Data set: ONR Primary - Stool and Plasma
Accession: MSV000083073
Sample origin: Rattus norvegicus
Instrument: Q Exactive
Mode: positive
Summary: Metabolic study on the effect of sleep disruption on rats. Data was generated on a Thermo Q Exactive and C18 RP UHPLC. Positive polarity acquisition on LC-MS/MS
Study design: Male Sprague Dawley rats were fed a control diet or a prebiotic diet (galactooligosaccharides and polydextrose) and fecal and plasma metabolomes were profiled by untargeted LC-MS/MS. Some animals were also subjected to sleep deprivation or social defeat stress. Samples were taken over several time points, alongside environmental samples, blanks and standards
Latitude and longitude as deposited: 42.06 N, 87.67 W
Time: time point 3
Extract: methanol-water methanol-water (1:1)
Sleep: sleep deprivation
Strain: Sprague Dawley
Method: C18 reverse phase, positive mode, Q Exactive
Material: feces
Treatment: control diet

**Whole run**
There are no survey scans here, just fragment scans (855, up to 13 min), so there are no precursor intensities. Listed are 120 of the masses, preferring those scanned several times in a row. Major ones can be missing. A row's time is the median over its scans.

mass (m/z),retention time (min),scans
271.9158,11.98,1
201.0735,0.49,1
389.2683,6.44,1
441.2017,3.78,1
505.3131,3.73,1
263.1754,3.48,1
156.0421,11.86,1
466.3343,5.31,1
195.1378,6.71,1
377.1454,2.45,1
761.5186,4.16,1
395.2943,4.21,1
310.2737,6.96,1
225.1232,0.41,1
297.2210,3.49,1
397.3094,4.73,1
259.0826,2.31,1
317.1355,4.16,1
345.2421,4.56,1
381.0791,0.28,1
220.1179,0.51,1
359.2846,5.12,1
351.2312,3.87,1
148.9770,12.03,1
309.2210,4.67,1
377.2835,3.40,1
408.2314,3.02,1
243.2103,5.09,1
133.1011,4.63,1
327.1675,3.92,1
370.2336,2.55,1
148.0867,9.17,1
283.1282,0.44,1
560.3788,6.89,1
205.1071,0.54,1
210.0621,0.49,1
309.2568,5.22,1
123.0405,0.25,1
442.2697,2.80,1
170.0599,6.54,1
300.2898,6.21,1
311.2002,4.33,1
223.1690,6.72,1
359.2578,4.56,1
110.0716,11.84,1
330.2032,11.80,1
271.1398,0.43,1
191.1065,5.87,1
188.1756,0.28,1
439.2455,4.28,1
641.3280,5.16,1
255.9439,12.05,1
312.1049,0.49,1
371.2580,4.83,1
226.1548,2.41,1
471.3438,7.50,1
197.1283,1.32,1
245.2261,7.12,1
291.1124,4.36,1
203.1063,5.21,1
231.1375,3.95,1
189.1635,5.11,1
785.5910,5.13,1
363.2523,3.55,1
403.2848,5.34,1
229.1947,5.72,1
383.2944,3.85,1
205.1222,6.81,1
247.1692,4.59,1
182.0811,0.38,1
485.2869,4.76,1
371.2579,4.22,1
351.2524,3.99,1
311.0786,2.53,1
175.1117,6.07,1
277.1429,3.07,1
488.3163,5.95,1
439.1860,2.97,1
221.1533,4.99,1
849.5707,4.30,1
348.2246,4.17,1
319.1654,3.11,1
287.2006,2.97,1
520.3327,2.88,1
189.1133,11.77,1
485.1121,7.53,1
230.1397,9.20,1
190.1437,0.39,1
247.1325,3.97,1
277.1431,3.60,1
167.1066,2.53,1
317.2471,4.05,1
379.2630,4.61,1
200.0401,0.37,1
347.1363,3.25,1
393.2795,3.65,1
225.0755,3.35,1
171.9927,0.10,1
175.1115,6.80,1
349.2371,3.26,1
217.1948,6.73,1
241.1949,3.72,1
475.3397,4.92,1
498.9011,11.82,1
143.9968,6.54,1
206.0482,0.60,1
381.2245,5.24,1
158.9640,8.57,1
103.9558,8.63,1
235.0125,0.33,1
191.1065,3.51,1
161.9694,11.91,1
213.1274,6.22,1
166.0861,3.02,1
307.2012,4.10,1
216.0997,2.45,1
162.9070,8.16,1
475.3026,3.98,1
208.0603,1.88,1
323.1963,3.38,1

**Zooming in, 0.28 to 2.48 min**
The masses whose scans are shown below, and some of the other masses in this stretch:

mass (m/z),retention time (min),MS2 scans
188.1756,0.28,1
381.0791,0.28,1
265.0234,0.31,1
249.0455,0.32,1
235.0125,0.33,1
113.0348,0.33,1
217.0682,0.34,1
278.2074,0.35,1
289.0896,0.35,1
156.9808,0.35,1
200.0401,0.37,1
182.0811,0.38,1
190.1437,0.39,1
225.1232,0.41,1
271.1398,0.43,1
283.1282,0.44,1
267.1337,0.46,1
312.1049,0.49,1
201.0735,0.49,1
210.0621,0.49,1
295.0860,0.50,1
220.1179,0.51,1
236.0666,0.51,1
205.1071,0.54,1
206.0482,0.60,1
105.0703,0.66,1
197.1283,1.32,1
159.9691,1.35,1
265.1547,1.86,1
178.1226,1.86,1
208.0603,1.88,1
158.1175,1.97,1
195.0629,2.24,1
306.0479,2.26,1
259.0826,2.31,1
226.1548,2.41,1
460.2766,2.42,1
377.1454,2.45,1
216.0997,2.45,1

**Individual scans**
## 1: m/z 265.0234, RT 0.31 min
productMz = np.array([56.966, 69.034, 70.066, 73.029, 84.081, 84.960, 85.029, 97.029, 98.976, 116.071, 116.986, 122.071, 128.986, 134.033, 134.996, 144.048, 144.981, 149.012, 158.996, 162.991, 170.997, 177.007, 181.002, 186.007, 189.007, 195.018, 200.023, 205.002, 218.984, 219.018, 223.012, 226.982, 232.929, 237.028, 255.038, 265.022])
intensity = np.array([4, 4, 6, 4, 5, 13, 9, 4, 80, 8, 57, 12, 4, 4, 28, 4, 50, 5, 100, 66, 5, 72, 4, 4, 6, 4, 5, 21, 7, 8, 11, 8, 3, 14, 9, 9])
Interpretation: Probably not a sample metabolite as such: calcium adduct ion, CaC7H13O8+. Estimated probability 0.92.

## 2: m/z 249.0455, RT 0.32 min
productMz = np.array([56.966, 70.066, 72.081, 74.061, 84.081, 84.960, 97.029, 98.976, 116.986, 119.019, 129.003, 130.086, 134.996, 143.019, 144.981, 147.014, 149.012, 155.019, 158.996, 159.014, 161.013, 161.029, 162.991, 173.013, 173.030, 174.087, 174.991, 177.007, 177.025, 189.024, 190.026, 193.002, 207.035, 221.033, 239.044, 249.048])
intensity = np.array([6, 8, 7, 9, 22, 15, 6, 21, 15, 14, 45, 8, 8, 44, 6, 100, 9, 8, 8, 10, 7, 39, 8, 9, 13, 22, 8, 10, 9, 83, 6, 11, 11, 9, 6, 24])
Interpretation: Precursor loses C2H2O to 207.035, C2H4O2 to 189.024.

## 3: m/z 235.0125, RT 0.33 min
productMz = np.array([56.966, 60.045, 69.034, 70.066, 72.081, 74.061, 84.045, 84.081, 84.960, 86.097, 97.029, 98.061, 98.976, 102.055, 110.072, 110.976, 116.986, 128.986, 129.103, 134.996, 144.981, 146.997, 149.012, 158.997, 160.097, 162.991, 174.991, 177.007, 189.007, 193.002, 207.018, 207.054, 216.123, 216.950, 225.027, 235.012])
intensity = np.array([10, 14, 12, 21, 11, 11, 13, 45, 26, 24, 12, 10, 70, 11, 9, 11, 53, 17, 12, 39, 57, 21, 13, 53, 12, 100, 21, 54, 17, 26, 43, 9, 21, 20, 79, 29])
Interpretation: Probably not a sample metabolite as such: calcium adduct ion, CaC6H11O7+. Estimated probability 0.51.

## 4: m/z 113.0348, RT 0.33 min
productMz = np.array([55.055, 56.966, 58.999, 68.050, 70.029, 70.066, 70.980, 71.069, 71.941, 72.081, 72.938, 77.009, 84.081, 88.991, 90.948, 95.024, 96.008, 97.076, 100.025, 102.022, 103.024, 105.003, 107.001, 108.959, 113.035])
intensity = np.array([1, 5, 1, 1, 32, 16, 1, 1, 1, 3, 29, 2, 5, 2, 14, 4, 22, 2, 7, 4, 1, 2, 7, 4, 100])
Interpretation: Tentatively Uracil, O=c1cc[nH]c(=O)[nH]1 (C4H4N2O2, [M+H]+).

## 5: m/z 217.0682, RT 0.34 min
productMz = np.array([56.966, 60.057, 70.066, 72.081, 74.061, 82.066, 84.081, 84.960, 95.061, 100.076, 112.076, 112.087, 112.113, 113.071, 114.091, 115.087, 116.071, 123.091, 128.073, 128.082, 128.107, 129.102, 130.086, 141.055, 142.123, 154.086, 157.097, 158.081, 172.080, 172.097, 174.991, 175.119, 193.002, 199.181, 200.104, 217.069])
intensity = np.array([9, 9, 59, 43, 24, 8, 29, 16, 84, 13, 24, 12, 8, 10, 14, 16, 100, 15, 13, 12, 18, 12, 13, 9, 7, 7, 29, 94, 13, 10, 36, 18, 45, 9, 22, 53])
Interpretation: Low-mass fragments fit 113.071 C5H9N2O+, 112.076 C6H10NO+, 95.061 C5H7N2+.

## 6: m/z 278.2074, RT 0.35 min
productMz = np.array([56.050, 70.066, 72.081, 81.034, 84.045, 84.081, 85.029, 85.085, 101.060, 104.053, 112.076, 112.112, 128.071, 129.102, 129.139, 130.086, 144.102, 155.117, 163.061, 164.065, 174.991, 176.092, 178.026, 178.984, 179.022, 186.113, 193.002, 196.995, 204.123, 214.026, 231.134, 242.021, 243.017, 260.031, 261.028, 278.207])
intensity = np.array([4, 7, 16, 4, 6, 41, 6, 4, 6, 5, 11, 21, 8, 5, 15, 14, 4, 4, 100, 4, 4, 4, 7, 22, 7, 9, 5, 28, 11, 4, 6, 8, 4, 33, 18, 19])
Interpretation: Best ion formula, uncertain: C12H28N3O4+. A better scan would help confirm this. Much of the strong signal is not assigned to this ion.

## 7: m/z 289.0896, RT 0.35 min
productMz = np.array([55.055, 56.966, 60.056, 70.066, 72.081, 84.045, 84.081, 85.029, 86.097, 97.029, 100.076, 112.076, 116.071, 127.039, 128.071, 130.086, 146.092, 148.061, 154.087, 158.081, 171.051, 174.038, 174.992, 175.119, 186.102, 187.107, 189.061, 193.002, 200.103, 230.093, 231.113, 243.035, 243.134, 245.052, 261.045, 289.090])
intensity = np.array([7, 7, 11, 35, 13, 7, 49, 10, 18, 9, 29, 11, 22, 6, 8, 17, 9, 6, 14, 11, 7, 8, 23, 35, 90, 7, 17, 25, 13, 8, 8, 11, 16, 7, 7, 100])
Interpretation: Best ion formula, uncertain: C11H14N4NaO4+. A better scan would help confirm this. Estimated probability 0.62.
Assigned peaks:
  55.055 C4H7+
  70.066 C4H8N+
  72.081 C4H10N+
  84.045 C4H6NO+
  84.081 C5H10N+
  85.029 C4H5O2+
  86.097 C5H12N+
  97.029 C5H5O2+
  100.076 C5H10NO+
  112.076 C6H10NO+
  116.071 C5H10NO2+
  127.039 C6H7O3+
  128.071 C6H10NO2+
  130.086 C6H12NO2+
  146.092 C5H12N3O2+
  148.061 C5H10NO4+
  154.087 C8H12NO2+
  158.081 C7H12NO3+
  189.061 C5H9N4O4+
  289.090 C11H14N4NaO4+ precursor

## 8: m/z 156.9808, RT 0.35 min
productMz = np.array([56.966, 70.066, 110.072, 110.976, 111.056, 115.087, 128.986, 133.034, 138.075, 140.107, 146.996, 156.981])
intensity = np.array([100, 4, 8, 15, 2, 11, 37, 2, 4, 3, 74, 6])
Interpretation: Precursor loses CO to 128.986, CH2O2 to 110.976.

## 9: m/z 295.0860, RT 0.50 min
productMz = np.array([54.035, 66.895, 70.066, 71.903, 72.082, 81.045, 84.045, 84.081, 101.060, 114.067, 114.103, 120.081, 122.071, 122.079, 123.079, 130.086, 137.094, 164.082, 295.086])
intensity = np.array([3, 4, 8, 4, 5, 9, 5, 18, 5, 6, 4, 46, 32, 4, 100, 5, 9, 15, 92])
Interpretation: Ion C12H15N4O3S+, likely [M+H]+ of C12H14N4O3S; structure open. Estimated probability 0.71.
Assigned peaks:
  70.066 C4H8N+
  72.082 C4H10N+
  81.045 C4H5N2+
  84.045 C4H6NO+
  84.081 C5H10N+
  101.060 C5H9O2+
  114.067 C4H8N3O+
  120.081 C8H10N+
  122.071 C6H8N3+
  123.079 C6H9N3+•
  130.086 C6H12NO2+
  164.082 C8H10N3O+
  295.086 C12H15N4O3S+ precursor
Ranked candidates for C12H14N4O3S [M+H]+:
  Cc1ncc(Cn2c(C)c(CC(=O)O)sc2=O)c(N)n1 (in silico): 13%
  not listed: 87%

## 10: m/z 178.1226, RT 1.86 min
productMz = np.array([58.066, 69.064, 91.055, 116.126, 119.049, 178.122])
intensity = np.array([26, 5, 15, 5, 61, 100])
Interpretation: Composition C11H16NO+; not identified further. Estimated probability 1.00. Likely class: Benzene and substituted derivatives.
Assigned peaks:
  58.066 C3H8N+
  91.055 C7H7+ loss of C4H9NO
  119.049 C8H7O+ loss of C3H9N
  178.122 C11H16NO+ precursor
Ranked candidates for C11H16NO [M]+:
  (3-formylphenyl)methyl-trimethylazanium, C[N+](C)(C)Cc1cccc(C=O)c1: 34%
  (2-formylphenyl)methyl-trimethylazanium, C[N+](C)(C)Cc1ccccc1C=O: 27%
  trimethyl(phenacyl)azanium, C[N+](C)(C)CC(=O)c1ccccc1: 16%
  (4-formylphenyl)methyl-trimethylazanium, C[N+](C)(C)Cc1ccc(C=O)cc1: 4%
  not listed: 19%

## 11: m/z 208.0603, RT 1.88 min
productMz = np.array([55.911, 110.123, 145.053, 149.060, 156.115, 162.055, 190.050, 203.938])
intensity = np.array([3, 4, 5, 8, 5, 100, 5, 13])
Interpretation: Ion C10H10NO4+, likely [M+H]+ of C10H9NO4; structure open. Estimated probability 0.93.
Assigned peaks:
  149.060 C9H9O2+ loss of CHNO2
  162.055 C9H8NO2+ loss of CH2O2
  190.050 C10H8NO3+ loss of H2O

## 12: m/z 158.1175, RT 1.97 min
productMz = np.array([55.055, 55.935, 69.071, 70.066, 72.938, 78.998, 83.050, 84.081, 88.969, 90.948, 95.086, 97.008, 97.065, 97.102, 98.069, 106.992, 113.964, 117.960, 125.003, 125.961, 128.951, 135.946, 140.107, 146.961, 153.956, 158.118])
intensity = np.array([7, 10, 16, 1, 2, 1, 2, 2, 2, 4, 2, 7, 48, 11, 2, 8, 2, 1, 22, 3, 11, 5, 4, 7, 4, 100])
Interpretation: Composition C8H16NO2+; not identified further. Estimated probability 0.96.
Assigned peaks:
  55.055 C4H7+
  69.071 C5H9+ loss of C3H7NO2
  97.065 C6H9O+ loss of C2H7NO
  97.102 C7H13+ loss of CH3NO2
  140.107 C8H14NO+ loss of H2O
  158.118 C8H16NO2+ precursor

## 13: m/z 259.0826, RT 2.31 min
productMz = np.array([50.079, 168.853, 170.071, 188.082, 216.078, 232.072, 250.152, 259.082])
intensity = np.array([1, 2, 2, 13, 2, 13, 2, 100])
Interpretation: Ion C12H11N4O3+, likely [M+H]+ of C12H10N4O3; structure open. Estimated probability 0.97. Likely class: Pteridines and derivatives.
Assigned peaks:
  170.071 C10H8N3+ loss of C2H3NO3
  188.082 C10H10N3O+ loss of C2HNO2
  232.072 C11H10N3O3+ loss of HCN
  259.082 C12H11N4O3+ precursor
Ranked candidates for C12H10N4O3 [M+H]+:
  8-methoxy-7-methyl-1H-benzo[g]pteridine-2,4-dione, COc1cc2nc3[nH]c(=O)[nH]c(=O)c3nc2cc1C: 9%
  11-hydroxylumichrome, Cc1cc2nc3[nH]c(=O)[nH]c(=O)c3nc2cc1CO: 7%
  not listed: 84%

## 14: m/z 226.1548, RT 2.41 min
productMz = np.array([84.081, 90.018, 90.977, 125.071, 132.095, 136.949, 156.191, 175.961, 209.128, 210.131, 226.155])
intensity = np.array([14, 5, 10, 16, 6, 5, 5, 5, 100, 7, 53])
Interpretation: Ion C11H20N3O2+, likely [M+H]+ of C11H19N3O2; structure open. Estimated probability 0.94. Likely class: Carboxylic acids and derivatives.
Assigned peaks:
  84.081 C5H10N+
  125.071 C6H9N2O+
  209.128 C11H17N2O2+ loss of NH3
  226.155 C11H20N3O2+ precursor
Ranked candidates for C11H19N3O2 [M+H]+:
  NCCCCC1NC(=O)C2CCCN2C1=O: 40%
  not listed: 60%

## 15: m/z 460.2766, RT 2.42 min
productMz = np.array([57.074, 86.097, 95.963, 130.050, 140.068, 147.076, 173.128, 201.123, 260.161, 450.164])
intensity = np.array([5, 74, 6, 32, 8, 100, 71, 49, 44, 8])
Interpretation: Ion C20H38N5O7+, likely [M+H]+ of C20H37N5O7; structure open. Estimated probability 1.00.
Assigned peaks:
  86.097 C5H12N+
  130.050 C5H8NO3+
  147.076 C5H11N2O3+
  173.128 C8H17N2O2+
  201.123 C9H17N2O3+
  260.161 C11H22N3O4+

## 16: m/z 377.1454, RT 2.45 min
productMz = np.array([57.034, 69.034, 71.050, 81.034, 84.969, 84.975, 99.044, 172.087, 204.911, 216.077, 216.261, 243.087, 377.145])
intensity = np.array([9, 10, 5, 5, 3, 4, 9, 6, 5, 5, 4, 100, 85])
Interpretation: Riboflavin, C17H20N4O6, [M+H]+, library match (level 2). SMILES Cc1cc2nc3c(O)nc(=O)nc-3n(CC(O)C(O)C(O)CO)c2cc1C. Belongs to Organoheterocyclic compounds / Pteridines and derivatives.
Assigned peaks:
  57.034 C3H5O+
  69.034 C4H5O+
  71.050 C4H7O+
  81.034 C5H5O+
  99.044 C5H7O2+
  172.087 C10H10N3+
  216.077 C11H10N3O2+
  377.145 C17H21N4O6+ precursor

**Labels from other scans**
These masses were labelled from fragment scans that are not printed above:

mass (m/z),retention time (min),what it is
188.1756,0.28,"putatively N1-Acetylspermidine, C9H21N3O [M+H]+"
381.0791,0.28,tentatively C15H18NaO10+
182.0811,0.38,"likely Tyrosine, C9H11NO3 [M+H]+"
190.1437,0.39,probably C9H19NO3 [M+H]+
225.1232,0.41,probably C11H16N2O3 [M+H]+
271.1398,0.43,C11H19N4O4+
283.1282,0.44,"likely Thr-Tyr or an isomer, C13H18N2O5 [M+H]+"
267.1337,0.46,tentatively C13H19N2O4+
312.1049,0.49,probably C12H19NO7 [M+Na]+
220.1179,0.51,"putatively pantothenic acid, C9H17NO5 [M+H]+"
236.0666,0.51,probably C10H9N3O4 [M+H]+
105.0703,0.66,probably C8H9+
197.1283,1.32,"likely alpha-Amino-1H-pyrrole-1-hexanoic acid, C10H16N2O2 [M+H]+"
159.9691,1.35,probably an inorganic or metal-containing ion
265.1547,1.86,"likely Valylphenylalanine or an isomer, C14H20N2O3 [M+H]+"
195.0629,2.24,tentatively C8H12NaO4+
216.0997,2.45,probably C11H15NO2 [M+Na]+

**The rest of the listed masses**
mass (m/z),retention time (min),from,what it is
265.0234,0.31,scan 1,probably a calcium adduct ion
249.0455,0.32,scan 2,unlabelled
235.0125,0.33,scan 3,probably a calcium adduct ion
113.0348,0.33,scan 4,"tentatively Uracil, C4H4N2O2 [M+H]+"
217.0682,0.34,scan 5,unlabelled
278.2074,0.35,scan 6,tentatively C12H28N3O4+ (the spectrum may be mixed)
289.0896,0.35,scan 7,tentatively C11H14N4NaO4+
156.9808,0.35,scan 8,unlabelled
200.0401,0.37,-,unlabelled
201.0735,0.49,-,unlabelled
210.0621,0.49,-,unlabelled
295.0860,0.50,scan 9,probably C12H14N4O3S [M+H]+
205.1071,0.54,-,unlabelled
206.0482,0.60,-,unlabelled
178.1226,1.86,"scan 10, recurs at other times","C11H16NO+ (perhaps background, or a peak's tail)"
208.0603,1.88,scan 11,probably C10H9NO4 [M+H]+
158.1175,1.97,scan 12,C8H16NO2+
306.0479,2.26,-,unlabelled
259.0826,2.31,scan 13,probably C12H10N4O3 [M+H]+
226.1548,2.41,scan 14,probably C11H19N3O2 [M+H]+
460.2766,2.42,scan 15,probably C20H37N5O7 [M+H]+
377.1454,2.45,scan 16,"putatively Riboflavin, C17H20N4O6 [M+H]+"